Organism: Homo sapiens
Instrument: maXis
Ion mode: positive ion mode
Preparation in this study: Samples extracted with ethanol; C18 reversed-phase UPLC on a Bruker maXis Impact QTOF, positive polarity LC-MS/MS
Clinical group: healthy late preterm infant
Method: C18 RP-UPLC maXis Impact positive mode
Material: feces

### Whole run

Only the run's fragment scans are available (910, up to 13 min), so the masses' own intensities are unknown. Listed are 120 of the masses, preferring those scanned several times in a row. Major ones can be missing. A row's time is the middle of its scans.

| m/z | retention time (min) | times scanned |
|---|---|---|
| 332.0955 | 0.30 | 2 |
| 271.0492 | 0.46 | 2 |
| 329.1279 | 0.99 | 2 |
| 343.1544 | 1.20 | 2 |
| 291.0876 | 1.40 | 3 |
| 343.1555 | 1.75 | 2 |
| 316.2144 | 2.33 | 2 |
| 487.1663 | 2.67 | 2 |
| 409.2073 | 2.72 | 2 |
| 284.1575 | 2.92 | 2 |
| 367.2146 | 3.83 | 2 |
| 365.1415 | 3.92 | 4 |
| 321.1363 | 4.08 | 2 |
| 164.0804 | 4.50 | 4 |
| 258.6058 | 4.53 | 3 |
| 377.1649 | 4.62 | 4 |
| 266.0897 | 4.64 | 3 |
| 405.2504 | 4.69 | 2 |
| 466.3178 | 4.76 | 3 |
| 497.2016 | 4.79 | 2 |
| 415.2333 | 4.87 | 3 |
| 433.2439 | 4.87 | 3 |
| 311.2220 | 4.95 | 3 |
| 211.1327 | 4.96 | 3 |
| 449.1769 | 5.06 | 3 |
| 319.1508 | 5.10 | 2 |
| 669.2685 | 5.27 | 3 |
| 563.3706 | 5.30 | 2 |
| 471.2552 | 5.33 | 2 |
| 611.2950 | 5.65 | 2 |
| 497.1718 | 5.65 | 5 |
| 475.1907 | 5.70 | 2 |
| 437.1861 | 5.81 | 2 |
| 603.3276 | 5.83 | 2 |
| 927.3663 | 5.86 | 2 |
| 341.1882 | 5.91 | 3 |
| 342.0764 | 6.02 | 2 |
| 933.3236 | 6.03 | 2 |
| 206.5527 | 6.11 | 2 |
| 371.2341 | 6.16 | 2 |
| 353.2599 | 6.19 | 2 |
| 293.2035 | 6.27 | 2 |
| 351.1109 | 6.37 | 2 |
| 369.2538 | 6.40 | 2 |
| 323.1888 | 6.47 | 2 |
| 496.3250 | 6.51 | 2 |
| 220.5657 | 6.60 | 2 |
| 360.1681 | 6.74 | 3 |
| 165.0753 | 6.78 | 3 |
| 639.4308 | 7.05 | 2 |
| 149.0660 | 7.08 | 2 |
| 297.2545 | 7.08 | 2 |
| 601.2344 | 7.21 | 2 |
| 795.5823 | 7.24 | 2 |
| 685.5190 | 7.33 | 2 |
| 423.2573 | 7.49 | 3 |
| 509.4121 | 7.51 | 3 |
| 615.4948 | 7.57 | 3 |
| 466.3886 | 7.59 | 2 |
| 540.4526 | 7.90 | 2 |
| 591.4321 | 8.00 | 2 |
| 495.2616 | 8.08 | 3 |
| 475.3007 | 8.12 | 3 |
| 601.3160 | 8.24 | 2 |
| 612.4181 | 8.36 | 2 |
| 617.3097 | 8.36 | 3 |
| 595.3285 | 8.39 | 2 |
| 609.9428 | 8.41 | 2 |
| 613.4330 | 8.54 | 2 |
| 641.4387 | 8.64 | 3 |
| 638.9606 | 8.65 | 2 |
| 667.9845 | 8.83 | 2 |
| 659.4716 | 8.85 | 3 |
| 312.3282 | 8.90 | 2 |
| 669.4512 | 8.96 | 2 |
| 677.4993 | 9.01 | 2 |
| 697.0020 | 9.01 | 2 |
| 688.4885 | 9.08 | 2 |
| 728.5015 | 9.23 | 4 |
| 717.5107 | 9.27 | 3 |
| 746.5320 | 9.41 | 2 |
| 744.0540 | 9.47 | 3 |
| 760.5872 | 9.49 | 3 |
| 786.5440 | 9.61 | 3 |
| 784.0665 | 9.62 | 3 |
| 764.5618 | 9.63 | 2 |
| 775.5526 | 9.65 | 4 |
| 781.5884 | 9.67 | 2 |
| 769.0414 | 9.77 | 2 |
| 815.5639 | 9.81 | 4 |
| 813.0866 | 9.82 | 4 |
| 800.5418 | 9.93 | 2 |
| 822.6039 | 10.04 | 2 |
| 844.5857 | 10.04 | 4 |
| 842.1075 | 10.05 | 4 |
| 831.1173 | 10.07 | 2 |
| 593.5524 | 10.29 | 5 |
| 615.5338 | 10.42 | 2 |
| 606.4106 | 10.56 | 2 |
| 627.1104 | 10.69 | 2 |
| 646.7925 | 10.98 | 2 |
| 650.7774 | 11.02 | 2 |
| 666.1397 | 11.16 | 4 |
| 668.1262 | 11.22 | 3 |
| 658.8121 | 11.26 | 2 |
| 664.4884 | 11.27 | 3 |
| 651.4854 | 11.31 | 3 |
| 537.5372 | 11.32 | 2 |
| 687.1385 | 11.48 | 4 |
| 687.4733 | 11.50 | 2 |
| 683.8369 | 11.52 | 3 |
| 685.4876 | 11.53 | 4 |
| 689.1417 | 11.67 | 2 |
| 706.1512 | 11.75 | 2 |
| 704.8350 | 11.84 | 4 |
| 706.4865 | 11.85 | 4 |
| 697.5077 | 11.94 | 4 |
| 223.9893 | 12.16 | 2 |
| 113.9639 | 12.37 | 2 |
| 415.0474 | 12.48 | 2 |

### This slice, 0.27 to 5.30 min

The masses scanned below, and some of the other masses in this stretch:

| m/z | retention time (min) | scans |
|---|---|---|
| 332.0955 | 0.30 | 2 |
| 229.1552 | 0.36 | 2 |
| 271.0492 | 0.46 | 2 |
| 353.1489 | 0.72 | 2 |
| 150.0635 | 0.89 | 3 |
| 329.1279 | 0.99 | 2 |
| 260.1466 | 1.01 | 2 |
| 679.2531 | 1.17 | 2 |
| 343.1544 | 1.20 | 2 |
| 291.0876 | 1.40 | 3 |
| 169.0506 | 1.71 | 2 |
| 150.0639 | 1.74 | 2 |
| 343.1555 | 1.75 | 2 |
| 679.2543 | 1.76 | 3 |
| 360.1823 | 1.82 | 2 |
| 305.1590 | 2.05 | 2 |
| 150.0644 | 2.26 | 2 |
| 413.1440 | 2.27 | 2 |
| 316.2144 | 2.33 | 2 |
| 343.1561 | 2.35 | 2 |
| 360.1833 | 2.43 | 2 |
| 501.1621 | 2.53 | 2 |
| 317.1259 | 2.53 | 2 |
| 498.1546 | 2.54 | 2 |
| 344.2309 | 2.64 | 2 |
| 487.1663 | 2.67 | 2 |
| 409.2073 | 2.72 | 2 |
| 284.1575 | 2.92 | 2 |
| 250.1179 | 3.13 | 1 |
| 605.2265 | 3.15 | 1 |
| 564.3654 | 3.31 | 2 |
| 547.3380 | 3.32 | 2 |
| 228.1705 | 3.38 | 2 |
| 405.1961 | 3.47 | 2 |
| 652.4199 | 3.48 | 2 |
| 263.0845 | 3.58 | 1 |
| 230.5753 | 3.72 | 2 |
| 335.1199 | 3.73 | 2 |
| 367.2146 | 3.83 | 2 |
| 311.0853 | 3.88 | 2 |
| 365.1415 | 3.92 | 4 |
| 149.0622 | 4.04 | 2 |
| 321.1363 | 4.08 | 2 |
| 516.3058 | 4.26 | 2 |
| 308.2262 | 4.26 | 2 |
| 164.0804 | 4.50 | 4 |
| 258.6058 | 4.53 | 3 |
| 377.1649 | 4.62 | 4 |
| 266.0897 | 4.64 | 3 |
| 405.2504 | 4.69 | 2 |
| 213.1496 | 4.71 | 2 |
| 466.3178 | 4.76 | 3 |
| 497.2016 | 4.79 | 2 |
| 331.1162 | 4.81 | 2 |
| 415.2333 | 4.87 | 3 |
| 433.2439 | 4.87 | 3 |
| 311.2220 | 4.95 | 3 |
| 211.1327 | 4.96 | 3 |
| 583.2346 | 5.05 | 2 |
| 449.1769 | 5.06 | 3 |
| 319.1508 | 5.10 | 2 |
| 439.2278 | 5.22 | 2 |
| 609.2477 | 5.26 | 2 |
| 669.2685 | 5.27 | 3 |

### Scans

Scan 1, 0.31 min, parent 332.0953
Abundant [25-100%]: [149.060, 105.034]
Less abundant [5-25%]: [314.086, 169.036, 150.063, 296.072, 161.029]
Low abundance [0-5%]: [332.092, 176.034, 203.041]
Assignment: C11H19NNaO9+; most likely C11H19NO9 as [M+Na]+. No structure assigned. A better scan would help confirm this.
Assigned peaks:
105.034: C7H5O+
149.060: C9H9O2+
169.036: C4H9O7+
314.086: C11H17NNaO8+ (H2O lost)
Chance of each structure for C11H19NO9 [M+Na]+:
N-acetylneuraminate, CC(=O)NC1C(O)CC(O)(C(=O)O)OC1C(O)C(O)CO, p=0.25
Aceneuramic acid, CC(=O)NC(C(O)CC(=O)C(=O)O)C(O)C(O)C(O)CO, p=0.09
CC(=O)N(O)C1C(O)CC(O)(C(=O)O)OC1CC(O)CO, p=0.07
CC(=O)NC1CC(O)(C(=O)O)OC(C(O)C(O)CO)C1O, p=0.07
CC(=O)NC(O)(CC(=O)C(=O)O)CC(O)C(O)C(O)CO, p=0.05
other, p=0.47

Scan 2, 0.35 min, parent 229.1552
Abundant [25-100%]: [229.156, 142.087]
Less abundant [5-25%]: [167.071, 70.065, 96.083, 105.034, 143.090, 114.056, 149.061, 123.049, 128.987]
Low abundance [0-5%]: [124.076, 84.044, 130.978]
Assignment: Composition C11H21N2O3+; not identified further. A better scan would help confirm this.
Assigned peaks:
70.065: C4H8N+
84.044: C4H6NO+
96.083: C6H10N+
105.034: C7H5O+
114.056: C5H8NO2+
124.076: C7H10NO+
142.087: C7H12NO2+ (C4H9NO lost)
229.156: C11H21N2O3+ precursor

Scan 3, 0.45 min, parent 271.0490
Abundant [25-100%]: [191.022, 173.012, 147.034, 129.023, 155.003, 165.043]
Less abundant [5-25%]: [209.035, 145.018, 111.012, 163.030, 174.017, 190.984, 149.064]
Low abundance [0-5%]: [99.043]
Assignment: Reads as metal adduct ion.

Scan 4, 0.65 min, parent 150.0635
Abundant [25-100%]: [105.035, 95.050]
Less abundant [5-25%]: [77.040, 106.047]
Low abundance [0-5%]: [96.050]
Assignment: Composition C9H9O2+; not identified further. What was isolated is the M+1 isotope of that ion.

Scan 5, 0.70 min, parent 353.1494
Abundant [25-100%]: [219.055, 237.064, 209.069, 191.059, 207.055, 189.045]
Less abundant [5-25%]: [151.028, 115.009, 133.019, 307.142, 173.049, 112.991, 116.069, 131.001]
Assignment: Neutral losses: CH2O2 to 307.142. By mass alone: 116.069 C5H10NO2+. Candidate ion formulas, none certain: C12H25N4O6S+ 0.12.

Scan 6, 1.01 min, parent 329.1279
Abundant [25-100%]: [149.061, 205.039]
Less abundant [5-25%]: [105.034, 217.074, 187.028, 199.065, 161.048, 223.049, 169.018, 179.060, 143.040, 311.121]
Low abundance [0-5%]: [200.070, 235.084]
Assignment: Candidate ion formulas, none certain: C13H21N4O4S+ 0.23.

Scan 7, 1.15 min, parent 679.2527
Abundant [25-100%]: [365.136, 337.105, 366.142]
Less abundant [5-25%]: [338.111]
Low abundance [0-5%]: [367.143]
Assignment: Candidate ion formulas, none certain: C40H39O10+ 0.13.

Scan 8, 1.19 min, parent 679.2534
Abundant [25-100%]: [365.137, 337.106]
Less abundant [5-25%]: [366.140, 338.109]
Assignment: Candidate ion formulas, none certain: C40H39O10+ 0.14.

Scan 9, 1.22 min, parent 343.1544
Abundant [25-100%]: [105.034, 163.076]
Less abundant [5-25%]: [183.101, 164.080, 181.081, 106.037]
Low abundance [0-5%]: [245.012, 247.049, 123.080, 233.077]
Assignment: [M+H]+ of C20H22O5; best candidate, uncertain: Di(propylene glycol) dibenzoate, CC(COCC(C)OC(=O)c1ccccc1)OC(=O)c1ccccc1. Class: Benzene and substituted derivatives.
Assigned peaks:
105.034: C7H5O+
163.076: C10H11O2+
183.101: C10H15O3+
Chance of each structure for C20H22O5 [M+H]+:
Di(propylene glycol) dibenzoate, CC(COCC(C)OC(=O)c1ccccc1)OC(=O)c1ccccc1, p=0.59
2-(2-benzoyloxypropoxy)propyl benzoate, CC(COC(=O)c1ccccc1)OCC(C)OC(=O)c1ccccc1, p=0.11
3-(3-benzoyloxypropoxy)propyl benzoate, O=C(OCCCOCCCOC(=O)c1ccccc1)c1ccccc1, p=0.10
2-(1-benzoyloxypropan-2-yloxy)propyl benzoate, CC(COC(=O)c1ccccc1)OC(C)COC(=O)c1ccccc1, p=0.09
other, p=0.11

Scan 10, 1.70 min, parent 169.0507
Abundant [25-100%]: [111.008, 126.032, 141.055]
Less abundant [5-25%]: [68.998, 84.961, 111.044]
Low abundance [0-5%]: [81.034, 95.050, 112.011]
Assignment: [M+H]+ of C8H8O4; best candidate, uncertain: 2,6-Dimethoxyquinone, COC1=CC(=O)C=C(OC)C1=O. Class: Organooxygen compounds.
Assigned peaks:
68.998: C3HO2+
81.034: C5H5O+ (C3H4O3 lost)
111.008: C5H3O3+ (C3H6O lost)
111.044: C6H7O2+ (C2H2O2 lost)
141.055: C7H9O3+ (CO lost)
Chance of each structure for C8H8O4 [M+H]+:
2,6-Dimethoxyquinone, COC1=CC(=O)C=C(OC)C1=O, p=0.60
2,5-Dimethoxy-1,4-benzoquinone, COC1=CC(=O)C(OC)=CC1=O, p=0.14
4,5-dimethoxycyclohexa-3,5-diene-1,2-dione, COC1=CC(=O)C(=O)C=C1OC, p=0.05
3,5-dimethoxycyclohexa-3,5-diene-1,2-dione, COC1=CC(=O)C(=O)C(OC)=C1, p=0.04
other, p=0.17

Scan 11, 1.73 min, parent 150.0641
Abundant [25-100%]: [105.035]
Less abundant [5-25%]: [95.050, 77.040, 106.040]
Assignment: Composition C9H9O2+; not identified further. What was isolated is the M+1 isotope of that ion.

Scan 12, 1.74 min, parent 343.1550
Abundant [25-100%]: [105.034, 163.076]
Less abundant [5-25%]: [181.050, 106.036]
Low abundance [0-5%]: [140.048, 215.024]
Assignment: [M+H]+ of C20H22O5; best candidate, uncertain: Di(propylene glycol) dibenzoate, CC(COCC(C)OC(=O)c1ccccc1)OC(=O)c1ccccc1. Class: Benzene and substituted derivatives.
Assigned peaks:
105.034: C7H5O+
163.076: C10H11O2+
181.050: C9H9O4+
Chance of each structure for C20H22O5 [M+H]+:
Di(propylene glycol) dibenzoate, CC(COCC(C)OC(=O)c1ccccc1)OC(=O)c1ccccc1, p=0.59
2-(2-benzoyloxypropoxy)propyl benzoate, CC(COC(=O)c1ccccc1)OCC(C)OC(=O)c1ccccc1, p=0.11
3-(3-benzoyloxypropoxy)propyl benzoate, O=C(OCCCOCCCOC(=O)c1ccccc1)c1ccccc1, p=0.10
2-(1-benzoyloxypropan-2-yloxy)propyl benzoate, CC(COC(=O)c1ccccc1)OC(C)COC(=O)c1ccccc1, p=0.09
other, p=0.11

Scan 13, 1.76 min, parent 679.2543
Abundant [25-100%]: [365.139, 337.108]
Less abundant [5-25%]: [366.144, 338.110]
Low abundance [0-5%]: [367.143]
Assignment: Candidate ion formulas, none certain: C40H39O10+ 0.14.

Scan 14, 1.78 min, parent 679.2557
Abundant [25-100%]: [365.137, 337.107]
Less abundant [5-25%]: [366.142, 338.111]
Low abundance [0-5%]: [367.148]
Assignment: Candidate ion formulas, none certain: C33H43O15+ 0.18; C28H43N2O17+ 0.09; C40H39O10+ 0.09.

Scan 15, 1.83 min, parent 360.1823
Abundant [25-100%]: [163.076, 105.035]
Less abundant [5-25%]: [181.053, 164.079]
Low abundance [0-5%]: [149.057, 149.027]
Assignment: Elutes with scan 12, and together they fit one molecule, C20H22O5, as [M+H]+ there and [M+NH4]+ here. [M+NH4]+ of C20H22O5; best candidate, uncertain: Di(propylene glycol) dibenzoate, CC(COCC(C)OC(=O)c1ccccc1)OC(=O)c1ccccc1.
Assigned peaks:
105.035: C7H5O+
163.076: C10H11O2+
Chance of each structure for C20H22O5 [M+NH4]+:
Di(propylene glycol) dibenzoate, CC(COCC(C)OC(=O)c1ccccc1)OC(=O)c1ccccc1, p=0.62
2-(2-benzoyloxypropoxy)propyl benzoate, CC(COC(=O)c1ccccc1)OCC(C)OC(=O)c1ccccc1, p=0.14
2-(1-benzoyloxypropan-2-yloxy)propyl benzoate, CC(COC(=O)c1ccccc1)OC(C)COC(=O)c1ccccc1, p=0.06
3-(3-benzoyloxypropoxy)propyl benzoate, O=C(OCCCOCCCOC(=O)c1ccccc1)c1ccccc1, p=0.04
other, p=0.14

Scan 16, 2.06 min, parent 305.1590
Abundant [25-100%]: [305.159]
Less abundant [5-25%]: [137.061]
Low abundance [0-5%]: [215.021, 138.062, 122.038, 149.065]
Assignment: Likely Hexaethylene glycol, OCCOCCOCCOCCOCCOCCO (C12H26O7, [M+Na]+). Another ion of the same compound would help confirm this.
Assigned peaks:
137.061: C8H9O2+
305.159: C12H26NaO7+ precursor

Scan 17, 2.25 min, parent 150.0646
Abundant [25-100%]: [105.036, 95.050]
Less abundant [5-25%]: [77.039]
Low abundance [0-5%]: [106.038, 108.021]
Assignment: Ion formula probably C7H8N3O+. A better scan would help confirm this. Some main peaks are unassigned, so the spectrum may be mixed.

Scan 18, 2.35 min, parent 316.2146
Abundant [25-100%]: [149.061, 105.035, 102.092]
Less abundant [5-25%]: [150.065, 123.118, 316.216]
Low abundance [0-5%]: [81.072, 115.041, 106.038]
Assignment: C16H30NO5+; most likely C16H29NO5 as [M+H]+. No structure assigned. A better scan would help confirm this.
Assigned peaks:
81.072: C6H9+
102.092: C5H12NO+
105.035: C7H5O+
115.041: C5H7O3+
123.118: C9H15+
149.061: C9H9O2+
316.216: C16H30NO5+ precursor
Chance of each structure for C16H29NO5 [M+H]+:
COC(=O)CCC(=O)OCCN1C(C)(C)CC(O)CC1(C)C, p=0.09
CC1(C)CC(OC(=O)CCCC(=O)O)CC(C)(C)N1CCO (in silico), p=0.03
other, p=0.88

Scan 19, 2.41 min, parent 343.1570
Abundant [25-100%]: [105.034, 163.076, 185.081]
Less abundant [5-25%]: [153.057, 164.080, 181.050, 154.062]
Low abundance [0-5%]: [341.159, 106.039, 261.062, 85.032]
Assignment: Likely Di(propylene glycol) dibenzoate, CC(COCC(C)OC(=O)c1ccccc1)OC(=O)c1ccccc1 or a close isomer (C20H22O5, [M+H]+).
Assigned peaks:
105.034: C7H5O+
153.057: C8H9O3+
163.076: C10H11O2+
181.050: C9H9O4+
185.081: C9H13O4+
Chance of each structure for C20H22O5 [M+H]+:
Di(propylene glycol) dibenzoate, CC(COCC(C)OC(=O)c1ccccc1)OC(=O)c1ccccc1, p=0.41
2-(2-benzoyloxypropoxy)propyl benzoate, CC(COC(=O)c1ccccc1)OCC(C)OC(=O)c1ccccc1, p=0.19
3-(3-benzoyloxypropoxy)propyl benzoate, O=C(OCCCOCCCOC(=O)c1ccccc1)c1ccccc1, p=0.09
2-(1-benzoyloxypropan-2-yloxy)propyl benzoate, CC(COC(=O)c1ccccc1)OC(C)COC(=O)c1ccccc1, p=0.07
other, p=0.24

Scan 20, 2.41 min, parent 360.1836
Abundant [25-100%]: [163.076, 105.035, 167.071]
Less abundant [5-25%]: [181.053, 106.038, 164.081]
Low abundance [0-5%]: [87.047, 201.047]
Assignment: [M+NH4]+ of C20H22O5; best candidate, uncertain: Di(propylene glycol) dibenzoate, CC(COCC(C)OC(=O)c1ccccc1)OC(=O)c1ccccc1. Class: Benzene and substituted derivatives.
Assigned peaks:
105.035: C7H5O+
163.076: C10H11O2+
167.071: C9H11O3+
Chance of each structure for C20H22O5 [M+NH4]+:
Di(propylene glycol) dibenzoate, CC(COCC(C)OC(=O)c1ccccc1)OC(=O)c1ccccc1, p=0.61
2-(2-benzoyloxypropoxy)propyl benzoate, CC(COC(=O)c1ccccc1)OCC(C)OC(=O)c1ccccc1, p=0.14
2-(1-benzoyloxypropan-2-yloxy)propyl benzoate, CC(COC(=O)c1ccccc1)OC(C)COC(=O)c1ccccc1, p=0.06
3-(3-benzoyloxypropoxy)propyl benzoate, O=C(OCCCOCCCOC(=O)c1ccccc1)c1ccccc1, p=0.04
other, p=0.15

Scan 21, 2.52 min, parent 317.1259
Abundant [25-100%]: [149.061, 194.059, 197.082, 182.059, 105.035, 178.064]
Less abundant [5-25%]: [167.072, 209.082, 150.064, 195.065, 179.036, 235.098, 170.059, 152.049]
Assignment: Likely Diethylene glycol dibenzoate, O=C(OCCOCCOC(=O)c1ccccc1)c1ccccc1 (C18H18O5, [M+H]+). What was isolated is the M+2 isotope of that ion.

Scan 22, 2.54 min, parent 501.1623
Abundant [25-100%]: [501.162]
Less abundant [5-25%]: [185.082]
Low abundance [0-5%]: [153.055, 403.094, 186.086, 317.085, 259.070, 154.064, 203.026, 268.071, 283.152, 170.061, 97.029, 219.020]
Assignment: Tentatively Kelampayoside A, COc1cc(OC2OC(COC3OCC(O)(CO)C3O)C(O)C(O)C2O)cc(OC)c1OC or a related isomer (C20H30O13, [M+Na]+). A better scan would help confirm this.
Assigned peaks:
97.029: C5H5O2+
153.055: C8H9O3+
185.082: C9H13O4+
259.070: C7H15O10+
501.162: C20H30NaO13+ precursor

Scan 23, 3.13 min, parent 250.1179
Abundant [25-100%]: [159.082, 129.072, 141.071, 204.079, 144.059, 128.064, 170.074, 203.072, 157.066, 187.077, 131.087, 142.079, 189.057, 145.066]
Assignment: Ion formula probably C14H17O4+. What was isolated is the M+1 isotope of that ion.

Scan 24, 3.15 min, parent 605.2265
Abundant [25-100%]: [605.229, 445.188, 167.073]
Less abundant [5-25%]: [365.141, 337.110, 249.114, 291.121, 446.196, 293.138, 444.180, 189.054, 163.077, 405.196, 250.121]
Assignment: C28H38NaO13+; most likely C28H38O13 as [M+Na]+. No structure assigned. A better scan would help confirm this.
Assigned peaks:
163.077: C10H11O2+
249.114: C14H17O4+
337.110: C11H22NaO10+
605.229: C28H38NaO13+ precursor

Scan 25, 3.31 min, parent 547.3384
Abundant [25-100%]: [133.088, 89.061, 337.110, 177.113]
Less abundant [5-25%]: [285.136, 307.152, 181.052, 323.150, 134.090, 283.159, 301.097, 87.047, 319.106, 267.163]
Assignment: [M+H]+ of C24H50O13; best candidate, uncertain: dodecaethylene glycol, OCCOCCOCCOCCOCCOCCOCCOCCOCCOCCOCCOCCO. A better scan would help confirm this.
Assigned peaks:
89.061: C4H9O2+
133.088: C6H13O3+
177.113: C8H17O4+
181.052: C9H9O4+
267.163: C15H23O4+
285.136: C14H21O6+
Chance of each structure for C24H50O13 [M+H]+:
dodecaethylene glycol, OCCOCCOCCOCCOCCOCCOCCOCCOCCOCCOCCOCCO, p=0.68
other, p=0.32

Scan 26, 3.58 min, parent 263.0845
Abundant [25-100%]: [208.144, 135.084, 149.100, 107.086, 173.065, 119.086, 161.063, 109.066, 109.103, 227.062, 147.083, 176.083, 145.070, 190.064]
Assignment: Neutral losses: 2 H2O to 227.062. By mass alone: 109.103 C8H13+.

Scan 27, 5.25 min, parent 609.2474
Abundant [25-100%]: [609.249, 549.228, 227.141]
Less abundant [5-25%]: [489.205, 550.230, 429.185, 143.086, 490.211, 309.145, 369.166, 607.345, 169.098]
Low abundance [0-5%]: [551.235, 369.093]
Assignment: C28H42NaO13+; most likely C28H42O13 as [M+Na]+. No structure assigned. A better scan would help confirm this.
Assigned peaks:
143.086: C11H11+
227.141: C14H20NaO+
309.145: C18H22NaO3+
369.166: C20H26NaO5+
549.228: C26H38NaO11+ (C2H4O2 lost)
609.249: C28H42NaO13+ precursor

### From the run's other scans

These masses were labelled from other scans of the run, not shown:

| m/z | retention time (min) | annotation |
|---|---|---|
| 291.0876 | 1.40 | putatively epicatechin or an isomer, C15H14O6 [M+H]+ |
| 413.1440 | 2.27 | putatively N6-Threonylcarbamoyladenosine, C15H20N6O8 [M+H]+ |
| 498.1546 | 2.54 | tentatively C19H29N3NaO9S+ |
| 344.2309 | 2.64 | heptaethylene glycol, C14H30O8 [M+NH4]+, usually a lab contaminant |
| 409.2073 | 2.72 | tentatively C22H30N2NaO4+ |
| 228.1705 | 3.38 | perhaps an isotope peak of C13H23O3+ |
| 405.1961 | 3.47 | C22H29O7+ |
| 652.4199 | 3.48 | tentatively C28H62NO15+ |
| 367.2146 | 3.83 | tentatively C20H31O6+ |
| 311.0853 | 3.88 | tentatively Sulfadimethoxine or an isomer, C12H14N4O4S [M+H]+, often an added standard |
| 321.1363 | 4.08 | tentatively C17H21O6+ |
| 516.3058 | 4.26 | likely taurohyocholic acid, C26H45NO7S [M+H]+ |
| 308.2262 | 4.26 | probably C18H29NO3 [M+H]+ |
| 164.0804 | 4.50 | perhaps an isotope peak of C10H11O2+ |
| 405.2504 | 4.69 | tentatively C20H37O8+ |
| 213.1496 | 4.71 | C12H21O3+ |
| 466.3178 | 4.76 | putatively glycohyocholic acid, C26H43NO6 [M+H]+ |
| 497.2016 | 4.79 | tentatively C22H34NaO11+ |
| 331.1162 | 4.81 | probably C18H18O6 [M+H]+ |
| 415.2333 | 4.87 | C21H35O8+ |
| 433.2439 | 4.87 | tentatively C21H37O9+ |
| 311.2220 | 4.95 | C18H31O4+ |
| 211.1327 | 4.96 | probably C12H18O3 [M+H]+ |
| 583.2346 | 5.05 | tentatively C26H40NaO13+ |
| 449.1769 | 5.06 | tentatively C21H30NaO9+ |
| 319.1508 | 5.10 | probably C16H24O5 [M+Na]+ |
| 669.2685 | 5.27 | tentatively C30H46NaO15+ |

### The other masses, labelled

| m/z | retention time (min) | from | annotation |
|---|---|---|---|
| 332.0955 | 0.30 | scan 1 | probably C11H19NO9 [M+Na]+ |
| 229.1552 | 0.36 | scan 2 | probably C11H21N2O3+ |
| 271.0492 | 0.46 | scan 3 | probably a metal adduct ion |
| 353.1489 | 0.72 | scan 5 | unassigned |
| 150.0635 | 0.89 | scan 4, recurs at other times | perhaps an isotope peak of C9H9O2+ (perhaps background, or a peak's tail) |
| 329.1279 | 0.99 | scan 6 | unassigned |
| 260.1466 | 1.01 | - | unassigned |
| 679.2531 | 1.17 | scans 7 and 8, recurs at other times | unassigned (perhaps background, or a peak's tail) |
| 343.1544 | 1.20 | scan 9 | tentatively Di(propylene glycol) dibenzoate, C20H22O5 [M+H]+, usually a lab contaminant |
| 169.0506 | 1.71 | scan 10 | tentatively 2,6-Dimethoxyquinone, C8H8O4 [M+H]+ |
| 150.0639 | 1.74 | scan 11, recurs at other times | perhaps an isotope peak of C9H9O2+ (perhaps background, or a peak's tail) |
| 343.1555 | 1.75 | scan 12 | tentatively Di(propylene glycol) dibenzoate, C20H22O5 [M+H]+, usually a lab contaminant |
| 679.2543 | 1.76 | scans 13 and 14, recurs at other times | unassigned (perhaps background, or a peak's tail) |
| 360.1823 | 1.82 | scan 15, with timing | probably [M+NH4]+ of the molecule that gives 343.1555 (tentatively Di(propylene glycol) dibenzoate), usually a lab contaminant |
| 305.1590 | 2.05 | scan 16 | likely Hexaethylene glycol, C12H26O7 [M+Na]+, usually a lab contaminant |
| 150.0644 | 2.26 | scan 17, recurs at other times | tentatively C7H8N3O+ (the spectrum may be mixed) (perhaps background, or a peak's tail) |
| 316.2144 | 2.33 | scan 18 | probably C16H29NO5 [M+H]+ |
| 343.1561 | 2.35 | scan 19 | likely Di(propylene glycol) dibenzoate or an isomer, C20H22O5 [M+H]+, usually a lab contaminant |
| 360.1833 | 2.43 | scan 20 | tentatively Di(propylene glycol) dibenzoate, C20H22O5 [M+NH4]+, usually a lab contaminant |
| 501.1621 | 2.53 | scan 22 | tentatively Kelampayoside A or an isomer, C20H30O13 [M+Na]+ |
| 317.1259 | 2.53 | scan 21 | perhaps an isotope peak of C18H19O5+ |
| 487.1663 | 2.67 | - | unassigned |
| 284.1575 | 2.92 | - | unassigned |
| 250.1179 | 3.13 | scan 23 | perhaps an isotope peak of C14H17O4+ |
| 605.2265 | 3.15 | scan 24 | probably C28H38O13 [M+Na]+ |
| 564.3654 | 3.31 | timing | probably [M+NH4]+ of the molecule that gives 547.3380 (tentatively dodecaethylene glycol), usually a lab contaminant |
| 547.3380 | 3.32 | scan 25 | tentatively dodecaethylene glycol, C24H50O13 [M+H]+, usually a lab contaminant |
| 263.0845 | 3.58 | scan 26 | unassigned |
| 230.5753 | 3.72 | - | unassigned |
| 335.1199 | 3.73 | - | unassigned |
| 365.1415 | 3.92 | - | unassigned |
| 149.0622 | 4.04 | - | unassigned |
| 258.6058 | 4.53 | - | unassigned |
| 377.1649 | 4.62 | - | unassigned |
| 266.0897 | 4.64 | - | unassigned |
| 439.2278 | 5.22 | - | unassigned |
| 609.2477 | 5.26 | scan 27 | probably C28H42O13 [M+Na]+ |

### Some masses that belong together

- At 1.75 min, 2 masses probably come from one molecule, tentatively Di(propylene glycol) dibenzoate (C20H22O5), usually a lab contaminant: 343.1555 [M+H]+ and 360.1823 [M+NH4]+.
- At 3.32 min, 2 masses probably come from one molecule, tentatively dodecaethylene glycol (C24H50O13), usually a lab contaminant: 547.3380 [M+H]+ and 564.3654 [M+NH4]+.